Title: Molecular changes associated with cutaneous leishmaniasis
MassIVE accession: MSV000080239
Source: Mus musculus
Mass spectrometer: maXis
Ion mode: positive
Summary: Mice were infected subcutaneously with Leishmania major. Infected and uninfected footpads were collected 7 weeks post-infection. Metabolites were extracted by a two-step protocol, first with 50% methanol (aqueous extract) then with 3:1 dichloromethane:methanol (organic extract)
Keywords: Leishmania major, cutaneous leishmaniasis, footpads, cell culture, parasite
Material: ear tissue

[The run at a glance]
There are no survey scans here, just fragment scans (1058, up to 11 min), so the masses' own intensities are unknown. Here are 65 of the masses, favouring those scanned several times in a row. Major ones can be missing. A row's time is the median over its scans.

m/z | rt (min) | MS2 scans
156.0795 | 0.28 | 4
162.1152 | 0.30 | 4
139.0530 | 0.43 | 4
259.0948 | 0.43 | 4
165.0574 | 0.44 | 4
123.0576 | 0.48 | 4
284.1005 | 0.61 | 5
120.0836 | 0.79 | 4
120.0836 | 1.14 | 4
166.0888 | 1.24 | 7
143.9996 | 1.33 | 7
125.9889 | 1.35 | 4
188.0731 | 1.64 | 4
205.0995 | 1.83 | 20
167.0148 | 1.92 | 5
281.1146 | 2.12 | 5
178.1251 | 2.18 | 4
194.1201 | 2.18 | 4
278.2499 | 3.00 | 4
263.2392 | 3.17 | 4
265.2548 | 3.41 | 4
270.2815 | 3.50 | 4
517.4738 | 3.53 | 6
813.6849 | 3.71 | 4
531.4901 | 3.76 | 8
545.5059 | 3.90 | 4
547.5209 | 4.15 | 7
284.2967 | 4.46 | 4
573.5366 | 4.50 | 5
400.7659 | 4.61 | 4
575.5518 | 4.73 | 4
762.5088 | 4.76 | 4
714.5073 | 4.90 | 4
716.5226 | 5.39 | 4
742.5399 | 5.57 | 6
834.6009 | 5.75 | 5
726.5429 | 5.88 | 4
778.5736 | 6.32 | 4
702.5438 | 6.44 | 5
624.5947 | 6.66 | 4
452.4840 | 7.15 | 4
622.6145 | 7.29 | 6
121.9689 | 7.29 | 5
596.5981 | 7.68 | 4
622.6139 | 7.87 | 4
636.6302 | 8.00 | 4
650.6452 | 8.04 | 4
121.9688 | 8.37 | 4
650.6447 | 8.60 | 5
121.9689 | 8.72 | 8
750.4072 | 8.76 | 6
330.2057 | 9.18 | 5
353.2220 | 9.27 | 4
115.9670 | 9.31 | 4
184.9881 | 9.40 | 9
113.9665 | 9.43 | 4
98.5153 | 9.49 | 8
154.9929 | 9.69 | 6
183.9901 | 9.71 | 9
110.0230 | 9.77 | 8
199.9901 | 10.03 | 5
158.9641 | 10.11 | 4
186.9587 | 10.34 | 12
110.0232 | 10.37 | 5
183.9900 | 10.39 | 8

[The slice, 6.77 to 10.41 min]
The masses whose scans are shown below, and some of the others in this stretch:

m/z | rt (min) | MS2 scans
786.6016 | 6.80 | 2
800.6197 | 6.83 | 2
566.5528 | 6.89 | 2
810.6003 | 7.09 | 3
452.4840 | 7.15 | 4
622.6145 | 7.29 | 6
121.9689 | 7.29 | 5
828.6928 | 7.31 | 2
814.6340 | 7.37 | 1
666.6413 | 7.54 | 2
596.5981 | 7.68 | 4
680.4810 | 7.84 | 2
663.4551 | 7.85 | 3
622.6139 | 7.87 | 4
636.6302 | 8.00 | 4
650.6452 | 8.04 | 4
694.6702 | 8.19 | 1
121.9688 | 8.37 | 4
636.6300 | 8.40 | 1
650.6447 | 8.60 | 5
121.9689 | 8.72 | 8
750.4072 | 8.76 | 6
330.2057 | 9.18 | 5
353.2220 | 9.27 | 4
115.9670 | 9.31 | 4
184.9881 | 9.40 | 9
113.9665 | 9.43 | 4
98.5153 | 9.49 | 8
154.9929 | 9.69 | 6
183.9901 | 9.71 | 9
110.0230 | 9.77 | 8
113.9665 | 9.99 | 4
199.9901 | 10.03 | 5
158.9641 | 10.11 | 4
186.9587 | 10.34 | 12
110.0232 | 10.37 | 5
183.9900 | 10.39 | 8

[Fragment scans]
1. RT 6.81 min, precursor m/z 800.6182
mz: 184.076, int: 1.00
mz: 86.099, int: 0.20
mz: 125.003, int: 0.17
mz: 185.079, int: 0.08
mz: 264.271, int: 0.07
C45H87NO8P+; most likely C45H86NO8P as [M+H]+. No structure assigned. Confidence 0.98. Likely class: Glycerophospholipids.
Peak formulas, by exact mass:
- 184.076 = C12H10NO+
- 264.271 = C18H34N+

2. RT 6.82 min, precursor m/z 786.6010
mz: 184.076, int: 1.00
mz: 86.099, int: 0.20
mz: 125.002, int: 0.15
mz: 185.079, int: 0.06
Ion formula C44H85NO8P+; adduct and structure open. Confidence 1.00. Likely class: Glycerophospholipids.
Peak formulas, by exact mass:
- 184.076 = C12H10NO+

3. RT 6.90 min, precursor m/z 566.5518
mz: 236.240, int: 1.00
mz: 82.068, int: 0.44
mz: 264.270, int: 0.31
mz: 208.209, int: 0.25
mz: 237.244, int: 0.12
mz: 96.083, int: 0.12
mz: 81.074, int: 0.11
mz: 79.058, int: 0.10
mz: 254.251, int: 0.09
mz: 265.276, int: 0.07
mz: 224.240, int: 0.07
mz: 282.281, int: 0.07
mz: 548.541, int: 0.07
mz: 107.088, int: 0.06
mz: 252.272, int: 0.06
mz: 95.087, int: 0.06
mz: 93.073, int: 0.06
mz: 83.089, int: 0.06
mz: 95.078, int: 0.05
Level 3: Cer 36:1;O2 | C36H71NO3 | [M+H]+.
Peak formulas, by exact mass:
- 254.251 = C16H32NO+
- 264.270 = C18H34N+
- 282.281 = C18H36NO+
- 548.541 = C36H70NO2+ (H2O lost)

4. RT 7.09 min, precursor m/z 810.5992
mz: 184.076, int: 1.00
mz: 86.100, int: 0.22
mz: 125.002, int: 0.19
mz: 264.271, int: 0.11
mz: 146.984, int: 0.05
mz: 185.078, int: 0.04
C46H85NO8P+; most likely C46H84NO8P as [M+H]+. No structure assigned. Confidence 0.92.
Peak formulas, by exact mass:
- 146.984 = C4H4O4P+
- 184.076 = C12H10NO+
- 264.271 = C18H34N+

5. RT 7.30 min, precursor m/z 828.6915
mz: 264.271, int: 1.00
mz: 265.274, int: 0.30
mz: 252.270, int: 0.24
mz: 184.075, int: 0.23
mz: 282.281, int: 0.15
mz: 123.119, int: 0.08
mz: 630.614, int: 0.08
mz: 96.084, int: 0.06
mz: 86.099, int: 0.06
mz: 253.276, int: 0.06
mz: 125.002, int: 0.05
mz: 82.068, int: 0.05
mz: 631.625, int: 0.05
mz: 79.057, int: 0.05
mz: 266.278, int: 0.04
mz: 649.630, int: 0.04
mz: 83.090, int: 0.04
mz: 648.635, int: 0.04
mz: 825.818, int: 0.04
C48H94NO9+; most likely C48H93NO9 as [M+H]+. No structure assigned. Confidence 0.96.
Peak formulas, by exact mass:
- 123.119 = C9H15+
- 184.075 = C12H10NO+
- 252.270 = C17H34N+
- 264.271 = C18H34N+
- 282.281 = C18H36NO+
- 630.614 = C42H80NO2+ (C6H14O7 lost)
- 648.635 = C42H82NO3+ (C6H12O6 lost)
- 649.630 = C46H81O+

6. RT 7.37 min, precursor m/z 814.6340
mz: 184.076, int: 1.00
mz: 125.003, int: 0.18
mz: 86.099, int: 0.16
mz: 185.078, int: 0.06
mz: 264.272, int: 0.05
C46H89NO8P+; most likely C46H88NO8P as [M+H]+. No structure assigned. Confidence 0.98.
Peak formulas, by exact mass:
- 184.076 = C12H10NO+

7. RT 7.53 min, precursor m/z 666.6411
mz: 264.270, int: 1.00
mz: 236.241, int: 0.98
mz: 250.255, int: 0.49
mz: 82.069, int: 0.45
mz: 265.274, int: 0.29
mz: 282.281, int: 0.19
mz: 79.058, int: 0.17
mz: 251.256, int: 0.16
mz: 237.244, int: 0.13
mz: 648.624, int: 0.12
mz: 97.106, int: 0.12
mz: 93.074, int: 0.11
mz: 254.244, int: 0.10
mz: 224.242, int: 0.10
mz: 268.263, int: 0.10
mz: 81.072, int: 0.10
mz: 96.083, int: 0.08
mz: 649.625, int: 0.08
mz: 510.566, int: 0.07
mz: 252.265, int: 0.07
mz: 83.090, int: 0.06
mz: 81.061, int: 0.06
C42H84NO4+; most likely C42H83NO4 as [M+H]+. No structure assigned.

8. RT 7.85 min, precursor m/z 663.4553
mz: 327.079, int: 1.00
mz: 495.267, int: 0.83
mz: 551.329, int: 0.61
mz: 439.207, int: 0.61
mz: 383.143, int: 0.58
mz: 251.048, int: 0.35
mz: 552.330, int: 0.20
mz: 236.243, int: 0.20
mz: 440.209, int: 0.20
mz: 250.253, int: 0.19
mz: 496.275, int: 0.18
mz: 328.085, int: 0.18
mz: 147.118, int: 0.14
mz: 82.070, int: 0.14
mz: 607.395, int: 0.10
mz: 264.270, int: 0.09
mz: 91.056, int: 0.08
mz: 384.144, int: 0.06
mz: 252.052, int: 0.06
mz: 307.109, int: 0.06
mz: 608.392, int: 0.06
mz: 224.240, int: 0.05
Level 3: C42H63O4P | [M+H]+ | Tris(2,4-di-tert-butylphenyl)phosphate or isomer | CC(C)(C)c1ccc(OP(=O)(Oc2ccc(C(C)(C)C)cc2C(C)(C)C)Oc2ccc(C(C)(C)C)cc2C(C)(C)C)c(C(C)(C)C)c1.
Peak formulas, by exact mass:
- 383.143 = C22H24O4P+
- 439.207 = C26H32O4P+
- 495.267 = C30H40O4P+ (C12H24 lost)
- 551.329 = C34H48O4P+ (C8H16 lost)
- 607.395 = C38H56O4P+ (C4H8 lost)

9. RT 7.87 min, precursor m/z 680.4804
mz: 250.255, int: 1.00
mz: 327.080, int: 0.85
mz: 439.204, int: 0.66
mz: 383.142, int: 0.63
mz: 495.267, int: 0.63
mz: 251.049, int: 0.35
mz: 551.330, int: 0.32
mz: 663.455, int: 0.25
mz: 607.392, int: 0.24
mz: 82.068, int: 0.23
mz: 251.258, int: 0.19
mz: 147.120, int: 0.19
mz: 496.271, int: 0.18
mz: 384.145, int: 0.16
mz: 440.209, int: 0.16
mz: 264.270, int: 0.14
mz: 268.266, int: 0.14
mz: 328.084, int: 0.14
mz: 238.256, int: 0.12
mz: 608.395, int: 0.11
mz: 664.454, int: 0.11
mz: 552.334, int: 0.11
Appears at about the same time as scan 8, and the two masses fit one molecule, C42H63O4P, as [M+H]+ there and [M+NH4]+ here. That would make the ion C42H67NO4P+.
Peak formulas, by exact mass:
- 250.255 = C17H32N+
- 264.270 = C18H34N+
- 268.266 = C17H34NO+
- 383.142 = C22H24O4P+
- 439.204 = C26H32O4P+
- 495.267 = C30H40O4P+ (C12H27N lost)
- 551.330 = C34H48O4P+ (C8H19N lost)
- 607.392 = C38H56O4P+ (C4H11N lost)
- 663.455 = C42H64O4P+ (NH3 lost)
- 664.454 = C41H63NO4P+ (CH4 lost)

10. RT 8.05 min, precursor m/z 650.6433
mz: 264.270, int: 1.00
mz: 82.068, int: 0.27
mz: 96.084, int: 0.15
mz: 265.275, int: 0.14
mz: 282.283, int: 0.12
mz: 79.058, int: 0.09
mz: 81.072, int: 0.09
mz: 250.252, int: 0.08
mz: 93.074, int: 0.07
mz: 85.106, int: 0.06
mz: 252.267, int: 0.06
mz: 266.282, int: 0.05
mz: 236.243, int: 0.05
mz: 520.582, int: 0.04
ceramide; Cer 18:1;O2/24:0; C42H83NO3; [M+H]+.
Peak formulas, by exact mass:
- 250.252 = C17H32N+
- 252.267 = C17H34N+
- 264.270 = C18H34N+
- 520.582 = C36H74N+ (C6H10O3 lost)

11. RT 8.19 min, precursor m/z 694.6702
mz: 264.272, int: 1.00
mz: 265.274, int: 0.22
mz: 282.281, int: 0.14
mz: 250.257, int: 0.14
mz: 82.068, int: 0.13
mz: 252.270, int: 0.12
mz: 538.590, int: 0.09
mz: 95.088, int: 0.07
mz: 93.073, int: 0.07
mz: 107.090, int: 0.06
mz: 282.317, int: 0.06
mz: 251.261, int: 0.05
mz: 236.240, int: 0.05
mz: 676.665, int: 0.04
Ion formula C44H88NO4+; adduct and structure open. Much of the strong signal is not assigned to this ion.

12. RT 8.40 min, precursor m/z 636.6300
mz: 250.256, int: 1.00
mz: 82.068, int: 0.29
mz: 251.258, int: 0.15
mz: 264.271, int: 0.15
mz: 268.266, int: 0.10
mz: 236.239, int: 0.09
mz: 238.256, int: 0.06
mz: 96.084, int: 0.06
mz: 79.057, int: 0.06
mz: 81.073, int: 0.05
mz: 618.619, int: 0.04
C41H82NO3+; most likely C41H81NO3 as [M+H]+. No structure assigned. Confidence 0.91.
Peak formulas, by exact mass:
- 236.239 = C16H30N+
- 250.256 = C17H32N+
- 264.271 = C18H34N+
- 268.266 = C17H34NO+
- 618.619 = C41H80NO2+ (H2O lost)

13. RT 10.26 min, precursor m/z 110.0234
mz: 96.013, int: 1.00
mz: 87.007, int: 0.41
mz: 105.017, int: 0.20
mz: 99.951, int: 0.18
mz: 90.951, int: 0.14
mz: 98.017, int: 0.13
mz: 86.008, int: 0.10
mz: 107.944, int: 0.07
No formula scored well. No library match.

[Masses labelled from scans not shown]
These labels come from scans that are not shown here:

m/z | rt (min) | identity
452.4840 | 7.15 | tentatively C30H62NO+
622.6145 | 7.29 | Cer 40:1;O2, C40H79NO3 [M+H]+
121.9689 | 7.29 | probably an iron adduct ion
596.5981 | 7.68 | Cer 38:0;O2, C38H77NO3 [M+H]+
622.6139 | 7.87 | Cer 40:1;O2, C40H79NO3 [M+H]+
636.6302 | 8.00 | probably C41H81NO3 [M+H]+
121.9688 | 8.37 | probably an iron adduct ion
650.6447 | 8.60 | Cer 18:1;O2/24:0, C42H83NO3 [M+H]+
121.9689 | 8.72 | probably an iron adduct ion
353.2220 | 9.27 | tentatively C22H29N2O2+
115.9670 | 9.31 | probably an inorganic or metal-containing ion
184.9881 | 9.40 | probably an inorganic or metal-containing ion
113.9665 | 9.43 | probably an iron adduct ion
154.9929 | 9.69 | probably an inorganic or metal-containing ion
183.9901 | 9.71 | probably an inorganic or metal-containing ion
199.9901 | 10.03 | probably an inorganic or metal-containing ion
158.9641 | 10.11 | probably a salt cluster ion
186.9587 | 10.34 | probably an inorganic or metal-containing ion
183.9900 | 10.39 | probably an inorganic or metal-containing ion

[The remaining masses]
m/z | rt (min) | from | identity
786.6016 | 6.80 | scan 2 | C44H85NO8P+
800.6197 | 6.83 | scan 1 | probably C45H86NO8P [M+H]+
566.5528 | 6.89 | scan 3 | Cer 36:1;O2, C36H71NO3 [M+H]+
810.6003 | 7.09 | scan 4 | probably C46H84NO8P [M+H]+
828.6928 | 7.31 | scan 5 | probably C48H93NO9 [M+H]+
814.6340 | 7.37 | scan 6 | probably C46H88NO8P [M+H]+
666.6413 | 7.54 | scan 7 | probably C42H83NO4 [M+H]+
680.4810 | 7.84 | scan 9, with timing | probably [M+NH4]+ of the molecule that gives 663.4551 (tentatively Tris(2,4-di-tert-butylphenyl)phosphate or an isomer), usually a lab contaminant
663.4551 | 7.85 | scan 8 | tentatively Tris(2,4-di-tert-butylphenyl)phosphate or an isomer, C42H63O4P [M+H]+, usually a lab contaminant
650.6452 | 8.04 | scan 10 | Cer 18:1;O2/24:0, C42H83NO3 [M+H]+
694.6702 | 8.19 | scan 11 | probably C44H88NO4+ (the spectrum may be mixed)
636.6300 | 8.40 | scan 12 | probably C41H81NO3 [M+H]+
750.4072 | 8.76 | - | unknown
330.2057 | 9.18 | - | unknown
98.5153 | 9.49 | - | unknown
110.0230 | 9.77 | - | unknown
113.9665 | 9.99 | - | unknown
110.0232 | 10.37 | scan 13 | unknown

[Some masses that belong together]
- At 7.85 min, 2 masses probably come from one molecule, tentatively Tris(2,4-di-tert-butylphenyl)phosphate or an isomer (C42H63O4P), usually a lab contaminant: 663.4551 [M+H]+ and 680.4810 [M+NH4]+.